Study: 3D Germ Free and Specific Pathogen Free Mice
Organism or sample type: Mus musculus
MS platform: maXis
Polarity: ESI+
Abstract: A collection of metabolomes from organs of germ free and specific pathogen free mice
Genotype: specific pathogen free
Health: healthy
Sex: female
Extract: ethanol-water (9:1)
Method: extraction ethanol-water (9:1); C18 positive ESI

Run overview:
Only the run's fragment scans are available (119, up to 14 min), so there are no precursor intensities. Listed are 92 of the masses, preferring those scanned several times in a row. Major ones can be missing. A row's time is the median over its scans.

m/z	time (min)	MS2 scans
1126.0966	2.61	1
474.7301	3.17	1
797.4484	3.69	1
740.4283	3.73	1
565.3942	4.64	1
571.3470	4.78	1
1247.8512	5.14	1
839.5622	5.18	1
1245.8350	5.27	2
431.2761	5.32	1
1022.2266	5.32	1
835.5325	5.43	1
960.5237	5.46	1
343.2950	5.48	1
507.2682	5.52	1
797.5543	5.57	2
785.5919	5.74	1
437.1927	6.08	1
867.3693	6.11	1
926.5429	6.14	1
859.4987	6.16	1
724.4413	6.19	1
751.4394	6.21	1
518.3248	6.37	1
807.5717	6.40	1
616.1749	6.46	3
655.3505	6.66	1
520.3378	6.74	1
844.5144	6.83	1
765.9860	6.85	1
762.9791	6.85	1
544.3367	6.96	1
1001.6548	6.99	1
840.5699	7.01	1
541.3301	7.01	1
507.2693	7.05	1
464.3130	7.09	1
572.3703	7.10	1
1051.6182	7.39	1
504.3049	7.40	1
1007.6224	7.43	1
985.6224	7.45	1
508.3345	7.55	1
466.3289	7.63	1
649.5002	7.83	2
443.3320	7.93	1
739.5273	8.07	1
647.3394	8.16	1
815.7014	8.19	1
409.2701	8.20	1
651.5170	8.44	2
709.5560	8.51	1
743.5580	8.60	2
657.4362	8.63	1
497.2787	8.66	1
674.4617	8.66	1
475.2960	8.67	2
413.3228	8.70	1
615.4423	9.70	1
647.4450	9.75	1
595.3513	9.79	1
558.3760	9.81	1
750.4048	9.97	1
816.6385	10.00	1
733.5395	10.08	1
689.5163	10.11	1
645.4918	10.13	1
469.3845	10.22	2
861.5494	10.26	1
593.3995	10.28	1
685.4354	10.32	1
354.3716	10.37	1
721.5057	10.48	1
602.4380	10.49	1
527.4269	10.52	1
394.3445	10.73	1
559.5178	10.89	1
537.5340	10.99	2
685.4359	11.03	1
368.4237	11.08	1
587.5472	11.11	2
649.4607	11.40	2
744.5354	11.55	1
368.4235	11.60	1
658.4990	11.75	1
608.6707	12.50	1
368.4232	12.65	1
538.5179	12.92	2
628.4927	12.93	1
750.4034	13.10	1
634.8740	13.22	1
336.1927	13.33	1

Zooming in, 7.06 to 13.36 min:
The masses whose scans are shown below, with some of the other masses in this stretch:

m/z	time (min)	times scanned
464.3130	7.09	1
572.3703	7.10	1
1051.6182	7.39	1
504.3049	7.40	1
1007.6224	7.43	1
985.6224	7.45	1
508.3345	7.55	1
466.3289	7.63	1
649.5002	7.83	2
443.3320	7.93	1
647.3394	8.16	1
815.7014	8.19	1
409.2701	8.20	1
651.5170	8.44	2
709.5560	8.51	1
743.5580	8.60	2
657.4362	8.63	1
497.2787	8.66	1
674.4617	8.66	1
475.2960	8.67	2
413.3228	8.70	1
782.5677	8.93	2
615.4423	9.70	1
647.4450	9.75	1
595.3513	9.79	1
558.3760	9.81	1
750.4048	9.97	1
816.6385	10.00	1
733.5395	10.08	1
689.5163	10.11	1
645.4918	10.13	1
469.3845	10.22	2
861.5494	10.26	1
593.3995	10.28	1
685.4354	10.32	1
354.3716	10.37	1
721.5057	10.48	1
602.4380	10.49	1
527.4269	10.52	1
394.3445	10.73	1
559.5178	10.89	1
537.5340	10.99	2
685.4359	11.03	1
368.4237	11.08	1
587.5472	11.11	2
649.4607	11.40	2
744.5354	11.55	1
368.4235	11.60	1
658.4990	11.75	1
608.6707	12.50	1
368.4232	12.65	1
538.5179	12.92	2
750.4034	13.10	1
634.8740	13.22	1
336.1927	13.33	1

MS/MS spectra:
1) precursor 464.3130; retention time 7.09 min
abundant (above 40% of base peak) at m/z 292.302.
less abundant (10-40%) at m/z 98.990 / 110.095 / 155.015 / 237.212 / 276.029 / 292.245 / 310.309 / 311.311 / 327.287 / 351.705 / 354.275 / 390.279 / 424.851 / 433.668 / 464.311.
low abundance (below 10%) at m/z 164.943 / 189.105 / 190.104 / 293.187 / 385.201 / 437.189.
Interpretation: Tentative composition C23H47NO6P+.

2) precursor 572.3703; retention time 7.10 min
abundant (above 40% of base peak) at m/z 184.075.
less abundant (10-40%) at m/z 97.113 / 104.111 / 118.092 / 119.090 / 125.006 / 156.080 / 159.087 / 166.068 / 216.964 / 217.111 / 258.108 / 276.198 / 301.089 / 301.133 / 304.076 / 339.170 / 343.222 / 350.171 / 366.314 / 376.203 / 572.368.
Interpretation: Ion C30H55NO7P+, likely [M+H]+ of C30H54NO7P; structure open.

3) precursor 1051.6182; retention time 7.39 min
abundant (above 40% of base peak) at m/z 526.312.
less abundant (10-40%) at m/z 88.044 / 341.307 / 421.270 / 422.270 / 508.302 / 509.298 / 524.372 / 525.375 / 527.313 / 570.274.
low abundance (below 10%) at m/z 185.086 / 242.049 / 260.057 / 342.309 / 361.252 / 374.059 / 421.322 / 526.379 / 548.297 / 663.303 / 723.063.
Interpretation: Tentative composition C48H97N2O18P2+. This scan alone may not settle the call. Some main peaks are unassigned, so the spectrum may be mixed.

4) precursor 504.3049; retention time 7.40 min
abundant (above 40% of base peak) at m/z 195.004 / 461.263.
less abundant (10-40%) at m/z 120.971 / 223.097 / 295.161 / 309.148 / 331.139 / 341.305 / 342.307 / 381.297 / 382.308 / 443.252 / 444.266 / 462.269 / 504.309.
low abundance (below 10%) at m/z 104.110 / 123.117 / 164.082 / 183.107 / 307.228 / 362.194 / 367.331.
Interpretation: Likely the lipid LPE 18:0 (C23H48NO7P, [M+Na]+).
Annotated peaks: m/z 123.117 C9H15+; m/z 223.097 C12H15O4+; m/z 309.148 C13H26O6P+; m/z 341.305 C21H41O3+; m/z 381.297 C21H42NaO4+; m/z 382.308 C19H45NO4P+; m/z 443.252 C21H41NaO6P+; m/z 461.263 C21H43NaO7P+; m/z 504.309 C23H48NNaO7P+ precursor

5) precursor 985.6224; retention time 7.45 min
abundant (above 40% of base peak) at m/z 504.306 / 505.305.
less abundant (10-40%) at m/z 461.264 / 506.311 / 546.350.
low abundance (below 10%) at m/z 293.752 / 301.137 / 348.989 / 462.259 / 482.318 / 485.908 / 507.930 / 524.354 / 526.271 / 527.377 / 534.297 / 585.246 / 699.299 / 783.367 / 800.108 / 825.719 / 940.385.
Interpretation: Elutes with scan 4, and together they fit one molecule, C23H48NO7P, as [M+Na]+ there and [2M+Na]+ here. That would make the ion C46H96N2NaO14P2+.
Annotated peaks: m/z 585.246 C21H47O14P2+

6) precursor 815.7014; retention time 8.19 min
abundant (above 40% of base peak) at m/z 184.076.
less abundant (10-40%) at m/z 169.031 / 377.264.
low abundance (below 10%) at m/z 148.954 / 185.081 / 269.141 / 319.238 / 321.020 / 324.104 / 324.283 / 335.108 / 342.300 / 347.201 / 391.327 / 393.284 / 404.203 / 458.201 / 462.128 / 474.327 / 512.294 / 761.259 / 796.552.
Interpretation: Likely the lipid SM 42:1;O2 (C47H95N2O6P, [M+H]+).
Annotated peaks: m/z 184.076 C12H10NO+; m/z 342.300 C20H40NO3+

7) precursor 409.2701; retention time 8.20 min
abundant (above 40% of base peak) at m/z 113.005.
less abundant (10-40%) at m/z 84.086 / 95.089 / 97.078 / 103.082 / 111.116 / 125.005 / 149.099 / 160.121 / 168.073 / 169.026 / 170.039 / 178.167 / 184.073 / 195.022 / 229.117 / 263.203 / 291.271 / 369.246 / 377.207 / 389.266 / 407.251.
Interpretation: Losses from the precursor: HF to 389.266.

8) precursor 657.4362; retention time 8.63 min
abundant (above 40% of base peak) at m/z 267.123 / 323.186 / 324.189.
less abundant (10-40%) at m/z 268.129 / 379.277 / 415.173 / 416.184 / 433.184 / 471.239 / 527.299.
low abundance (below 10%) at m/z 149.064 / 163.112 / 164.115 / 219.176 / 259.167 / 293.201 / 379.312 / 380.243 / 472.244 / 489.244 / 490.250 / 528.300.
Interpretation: [M+H]+ of C39H60O8; best candidate, uncertain: CC(C)(C)c1cc(CCC(=O)OCC(CO)(CO)COC(=O)CCc2cc(C(C)(C)C)c(O)c(C(C)(C)C)c2)cc(C(C)(C)C)c1O. Likely class: Benzene and substituted derivatives.
Candidates for C39H60O8 [M+H]+, with the chance of each: CC(C)(C)c1cc(CCC(=O)OCC(CO)(CO)COC(=O)CCc2cc(C(C)(C)C)c(O)c(C(C)(C)C)c2)cc(C(C)(C)C)c1O 61%; CC(C)(C)c1cc(CCC(=O)OCC(C)(COC(=O)CCc2cc(C(C)(C)C)c(O)c(C(C)(C)C)c2)C(O)O)cc(C(C)(C)C)c1O 7%; not listed 32%
Annotated peaks: m/z 163.112 C11H15O+; m/z 219.176 C15H23O+; m/z 267.123 C14H19O5+; m/z 323.186 C18H27O5+; m/z 415.173 C23H27O7+; m/z 416.184 C23H28O7+•; m/z 433.184 C23H29O8+; m/z 471.239 C27H35O7+; m/z 527.299 C31H43O7+

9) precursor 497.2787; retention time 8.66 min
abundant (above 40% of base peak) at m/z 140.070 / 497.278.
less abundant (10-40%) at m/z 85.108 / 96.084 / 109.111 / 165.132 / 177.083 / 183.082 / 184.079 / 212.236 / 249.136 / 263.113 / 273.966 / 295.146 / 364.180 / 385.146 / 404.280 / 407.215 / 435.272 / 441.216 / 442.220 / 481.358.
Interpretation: Tentative composition C28H43NaO4P+. Another ion of the same compound would help confirm this.

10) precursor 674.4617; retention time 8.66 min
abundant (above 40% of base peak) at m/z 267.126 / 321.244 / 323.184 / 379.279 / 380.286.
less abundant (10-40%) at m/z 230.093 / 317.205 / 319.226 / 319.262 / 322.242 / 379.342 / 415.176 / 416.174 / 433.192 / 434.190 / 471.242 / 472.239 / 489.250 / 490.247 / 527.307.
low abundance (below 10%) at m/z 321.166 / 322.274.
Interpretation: Comes out with scan 8, and the two masses fit one molecule, C39H60O8, as [M+H]+ there and [M+NH4]+ here. The ion is then C39H64NO8+.

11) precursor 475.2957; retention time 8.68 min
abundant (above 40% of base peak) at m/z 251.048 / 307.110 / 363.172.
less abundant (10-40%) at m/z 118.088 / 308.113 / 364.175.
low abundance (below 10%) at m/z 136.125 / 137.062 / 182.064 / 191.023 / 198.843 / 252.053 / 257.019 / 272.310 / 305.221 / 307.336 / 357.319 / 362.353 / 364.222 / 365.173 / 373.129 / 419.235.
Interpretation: Ion formula C28H44O4P+; adduct and structure open. This scan alone may not settle the call.
Candidates for C28H43O4P [M+H]+, with the chance of each: CC(C)(C)CC(C)(C)c1ccc(OP(=O)(O)Oc2ccc(C(C)(C)CC(C)(C)C)cc2)cc1 16%; bis(4-tert-butylphenyl) 2-ethylhexyl phosphate, CCCCC(CC)COP(=O)(Oc1ccc(C(C)(C)C)cc1)Oc1ccc(C(C)(C)C)cc1 14%; bis(2,4-ditert-butylphenyl) hydrogen phosphate, CC(C)(C)c1ccc(OP(=O)(O)Oc2ccc(C(C)(C)C)cc2C(C)(C)C)c(C(C)(C)C)c1 6%; bis(4-octylphenyl) hydrogen phosphate, CCCCCCCCc1ccc(OP(=O)(O)Oc2ccc(CCCCCCCC)cc2)cc1 4%; not listed 60%
Annotated peaks: m/z 307.110 C16H20O4P+; m/z 363.172 C20H28O4P+; m/z 419.235 C24H36O4P+

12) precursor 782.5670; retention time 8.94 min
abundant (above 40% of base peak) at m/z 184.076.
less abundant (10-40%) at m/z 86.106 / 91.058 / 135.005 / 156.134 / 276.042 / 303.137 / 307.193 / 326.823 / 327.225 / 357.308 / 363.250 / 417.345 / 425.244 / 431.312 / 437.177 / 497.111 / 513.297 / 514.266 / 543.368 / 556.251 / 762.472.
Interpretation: Likely the lipid PC 36:4 (C44H80NO8P, [M+H]+).
Annotated peaks: m/z 184.076 C12H10NO+; m/z 276.042 C13H11NO4P+; m/z 307.193 C21H25NO+•; m/z 425.244 C23H38O5P+; m/z 513.297 C27H46O7P+; m/z 514.266 C26H43O8P+•; m/z 543.368 C29H54NO6P+•

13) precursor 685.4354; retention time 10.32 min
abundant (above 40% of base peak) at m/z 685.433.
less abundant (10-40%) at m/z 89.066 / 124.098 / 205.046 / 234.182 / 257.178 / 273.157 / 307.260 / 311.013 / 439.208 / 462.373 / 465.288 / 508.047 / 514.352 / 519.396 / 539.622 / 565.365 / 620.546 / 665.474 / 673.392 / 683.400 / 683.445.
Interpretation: Tentative composition C42H63NaO4P+. Another ion of the same compound would help confirm this.

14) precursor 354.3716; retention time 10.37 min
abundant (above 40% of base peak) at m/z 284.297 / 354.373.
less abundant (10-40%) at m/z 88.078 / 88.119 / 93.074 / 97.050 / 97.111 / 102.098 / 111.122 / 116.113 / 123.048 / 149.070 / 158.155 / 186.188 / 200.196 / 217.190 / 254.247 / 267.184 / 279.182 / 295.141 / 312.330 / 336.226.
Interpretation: Tentative composition C23H48NO+. Some main peaks are unassigned, so the spectrum may be mixed.

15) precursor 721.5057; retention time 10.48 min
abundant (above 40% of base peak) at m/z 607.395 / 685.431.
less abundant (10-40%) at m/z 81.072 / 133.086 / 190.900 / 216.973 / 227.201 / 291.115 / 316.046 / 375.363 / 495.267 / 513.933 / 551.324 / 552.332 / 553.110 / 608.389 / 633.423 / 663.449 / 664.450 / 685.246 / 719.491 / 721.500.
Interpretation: Tentative composition C44H70N2O4P+. Another ion of the same compound would help confirm this.

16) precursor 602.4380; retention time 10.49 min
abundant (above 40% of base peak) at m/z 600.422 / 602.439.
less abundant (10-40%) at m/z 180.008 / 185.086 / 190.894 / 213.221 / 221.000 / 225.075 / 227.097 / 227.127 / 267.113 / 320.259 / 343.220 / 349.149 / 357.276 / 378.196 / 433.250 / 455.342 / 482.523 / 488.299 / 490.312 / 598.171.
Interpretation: Tentative composition C34H61NNaO6+. This scan alone may not settle the call.

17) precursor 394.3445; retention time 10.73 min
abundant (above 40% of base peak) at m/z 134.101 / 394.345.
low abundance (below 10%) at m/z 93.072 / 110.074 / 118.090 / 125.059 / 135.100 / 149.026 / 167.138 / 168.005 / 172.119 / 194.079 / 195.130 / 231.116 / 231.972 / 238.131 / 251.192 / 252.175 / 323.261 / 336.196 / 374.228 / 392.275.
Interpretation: Ion formula C28H44N+; adduct and structure open. This scan alone may not settle the call.

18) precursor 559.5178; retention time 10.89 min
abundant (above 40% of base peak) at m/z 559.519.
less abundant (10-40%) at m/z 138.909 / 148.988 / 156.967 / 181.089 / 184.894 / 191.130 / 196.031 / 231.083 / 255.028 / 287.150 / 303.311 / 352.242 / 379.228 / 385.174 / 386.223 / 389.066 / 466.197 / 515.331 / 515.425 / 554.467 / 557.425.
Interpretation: Tentative composition C34H68N2NaO2+. Another ion of the same compound would help confirm this. Some main peaks are unassigned, so the spectrum may be mixed.

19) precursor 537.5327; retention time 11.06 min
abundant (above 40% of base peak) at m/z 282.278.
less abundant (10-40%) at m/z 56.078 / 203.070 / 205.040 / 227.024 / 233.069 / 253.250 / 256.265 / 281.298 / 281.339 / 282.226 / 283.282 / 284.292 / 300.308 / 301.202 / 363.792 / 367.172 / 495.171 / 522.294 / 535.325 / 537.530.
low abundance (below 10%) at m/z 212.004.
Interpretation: Tentative composition C34H69N2O2+. This scan alone may not settle the call.

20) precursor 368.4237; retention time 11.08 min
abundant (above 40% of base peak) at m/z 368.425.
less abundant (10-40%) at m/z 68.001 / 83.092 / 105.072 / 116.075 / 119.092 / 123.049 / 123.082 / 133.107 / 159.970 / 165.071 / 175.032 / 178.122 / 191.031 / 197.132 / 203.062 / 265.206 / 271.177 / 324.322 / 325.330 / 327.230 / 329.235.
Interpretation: Tentative composition C25H54N+. This scan alone may not settle the call. Some main peaks are unassigned, so the spectrum may be mixed.

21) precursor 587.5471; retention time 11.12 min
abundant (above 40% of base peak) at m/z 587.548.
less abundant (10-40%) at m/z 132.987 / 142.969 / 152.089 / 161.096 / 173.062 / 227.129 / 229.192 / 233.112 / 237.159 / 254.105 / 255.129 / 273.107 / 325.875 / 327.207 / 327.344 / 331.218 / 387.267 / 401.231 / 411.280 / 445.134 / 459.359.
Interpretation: Tentative composition C36H72N2NaO2+. Another ion of the same compound would help confirm this. Some main peaks are unassigned, so the spectrum may be mixed.

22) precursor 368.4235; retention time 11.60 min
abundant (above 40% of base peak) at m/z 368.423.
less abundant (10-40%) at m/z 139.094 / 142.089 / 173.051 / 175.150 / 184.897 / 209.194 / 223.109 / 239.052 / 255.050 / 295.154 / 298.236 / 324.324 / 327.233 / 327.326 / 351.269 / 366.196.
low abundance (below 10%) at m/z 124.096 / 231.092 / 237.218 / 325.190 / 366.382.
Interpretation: Tentative composition C25H54N+. This scan alone may not settle the call. Some main peaks are unassigned, so the spectrum may be mixed.

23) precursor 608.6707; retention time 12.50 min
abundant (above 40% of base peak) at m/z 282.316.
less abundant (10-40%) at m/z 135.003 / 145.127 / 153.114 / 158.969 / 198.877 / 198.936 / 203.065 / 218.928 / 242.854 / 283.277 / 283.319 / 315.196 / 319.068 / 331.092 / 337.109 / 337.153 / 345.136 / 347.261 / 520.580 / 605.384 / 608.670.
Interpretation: Tentative composition C41H86NO+. This scan alone may not settle the call. Some main peaks are unassigned, so the spectrum may be mixed.

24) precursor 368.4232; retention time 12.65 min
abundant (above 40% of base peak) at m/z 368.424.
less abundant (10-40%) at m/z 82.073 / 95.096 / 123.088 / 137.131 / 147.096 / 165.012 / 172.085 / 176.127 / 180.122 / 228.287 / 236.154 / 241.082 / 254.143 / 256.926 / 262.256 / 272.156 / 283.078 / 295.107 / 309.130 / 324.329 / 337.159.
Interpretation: Tentative composition C25H54N+. This scan alone may not settle the call. Some main peaks are unassigned, so the spectrum may be mixed.

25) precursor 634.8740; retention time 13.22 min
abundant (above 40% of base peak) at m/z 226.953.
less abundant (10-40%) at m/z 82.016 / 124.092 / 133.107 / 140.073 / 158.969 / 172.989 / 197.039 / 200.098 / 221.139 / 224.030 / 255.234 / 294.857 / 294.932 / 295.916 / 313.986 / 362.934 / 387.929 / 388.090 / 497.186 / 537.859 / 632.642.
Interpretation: Likely salt cluster ion. This scan alone may not settle the call.

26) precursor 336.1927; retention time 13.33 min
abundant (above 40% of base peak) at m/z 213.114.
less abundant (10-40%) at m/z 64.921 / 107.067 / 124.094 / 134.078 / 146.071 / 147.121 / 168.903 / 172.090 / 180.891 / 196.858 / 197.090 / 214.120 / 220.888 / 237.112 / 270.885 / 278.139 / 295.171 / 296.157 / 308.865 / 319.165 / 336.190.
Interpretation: Tentative composition C18H22N7+. Some main peaks are unassigned, so the spectrum may be mixed.

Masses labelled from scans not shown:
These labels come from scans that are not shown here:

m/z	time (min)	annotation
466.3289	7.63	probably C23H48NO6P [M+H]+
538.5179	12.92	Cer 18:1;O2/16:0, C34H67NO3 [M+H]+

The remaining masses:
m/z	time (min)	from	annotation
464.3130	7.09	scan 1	tentatively C23H47NO6P+
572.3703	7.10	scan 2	probably C30H54NO7P [M+H]+
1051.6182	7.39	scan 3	tentatively C48H97N2O18P2+ (the spectrum may be mixed)
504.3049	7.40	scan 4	likely LPE 18:0, C23H48NO7P [M+Na]+
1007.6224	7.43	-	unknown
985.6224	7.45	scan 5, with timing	probably [2M+Na]+ of the molecule that gives 504.3049 (likely LPE 18:0)
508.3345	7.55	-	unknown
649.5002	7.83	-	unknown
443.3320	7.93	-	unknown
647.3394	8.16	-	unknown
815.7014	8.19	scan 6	likely SM 42:1;O2, C47H95N2O6P [M+H]+
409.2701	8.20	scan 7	unknown
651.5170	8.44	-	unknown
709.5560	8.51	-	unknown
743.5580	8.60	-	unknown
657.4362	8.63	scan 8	tentatively CC(C)(C)c1cc(CCC(=O)OCC(CO)(CO)COC(=O)CCc2cc(C(C)(C)C)c(O)c(C(C)(C)C)c2)cc(C(C)(C)C)c1O, C39H60O8 [M+H]+, usually a lab contaminant
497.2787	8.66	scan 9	tentatively C28H43NaO4P+
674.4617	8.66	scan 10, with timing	probably [M+NH4]+ of the molecule that gives 657.4362 (C39H60O8), usually a lab contaminant
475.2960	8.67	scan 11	probably C28H44O4P+
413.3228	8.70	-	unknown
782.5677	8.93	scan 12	likely PC 36:4, C44H80NO8P [M+H]+
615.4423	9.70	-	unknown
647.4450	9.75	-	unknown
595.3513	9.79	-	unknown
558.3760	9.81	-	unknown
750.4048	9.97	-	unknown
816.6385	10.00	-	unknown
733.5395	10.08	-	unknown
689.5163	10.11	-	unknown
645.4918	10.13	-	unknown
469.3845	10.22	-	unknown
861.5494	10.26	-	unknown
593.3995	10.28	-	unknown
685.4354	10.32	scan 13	tentatively C42H63NaO4P+
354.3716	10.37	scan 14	tentatively C23H48NO+ (the spectrum may be mixed)
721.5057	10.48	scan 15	tentatively C44H70N2O4P+
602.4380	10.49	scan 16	tentatively C34H61NNaO6+
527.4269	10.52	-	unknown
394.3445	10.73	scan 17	probably C28H44N+
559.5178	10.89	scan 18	tentatively C34H68N2NaO2+ (the spectrum may be mixed)
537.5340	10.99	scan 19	tentatively C34H69N2O2+
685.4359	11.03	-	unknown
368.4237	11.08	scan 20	tentatively C25H54N+ (the spectrum may be mixed)
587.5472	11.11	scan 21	tentatively C36H72N2NaO2+ (the spectrum may be mixed)
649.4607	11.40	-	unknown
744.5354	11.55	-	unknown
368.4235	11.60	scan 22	tentatively C25H54N+ (the spectrum may be mixed)
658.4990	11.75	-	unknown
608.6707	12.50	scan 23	tentatively C41H86NO+ (the spectrum may be mixed)
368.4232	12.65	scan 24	tentatively C25H54N+ (the spectrum may be mixed)
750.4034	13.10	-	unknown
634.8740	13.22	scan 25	probably a salt cluster ion
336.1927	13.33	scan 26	tentatively C18H22N7+ (the spectrum may be mixed)

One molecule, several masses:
- At 7.40 min, 2 masses probably come from one molecule, likely LPE 18:0 (C23H48NO7P): 504.3049 [M+Na]+ and 985.6224 [2M+Na]+.
- At 8.63 min, 2 masses probably come from one molecule, tentatively CC(C)(C)c1cc(CCC(=O)OCC(CO)(CO)COC(=O)CCc2cc(C(C)(C)C)c(O)c(C(C)(C)C)c2)cc(C(C)(C)C)c1O (C39H60O8), usually a lab contaminant: 657.4362 [M+H]+ and 674.4617 [M+NH4]+.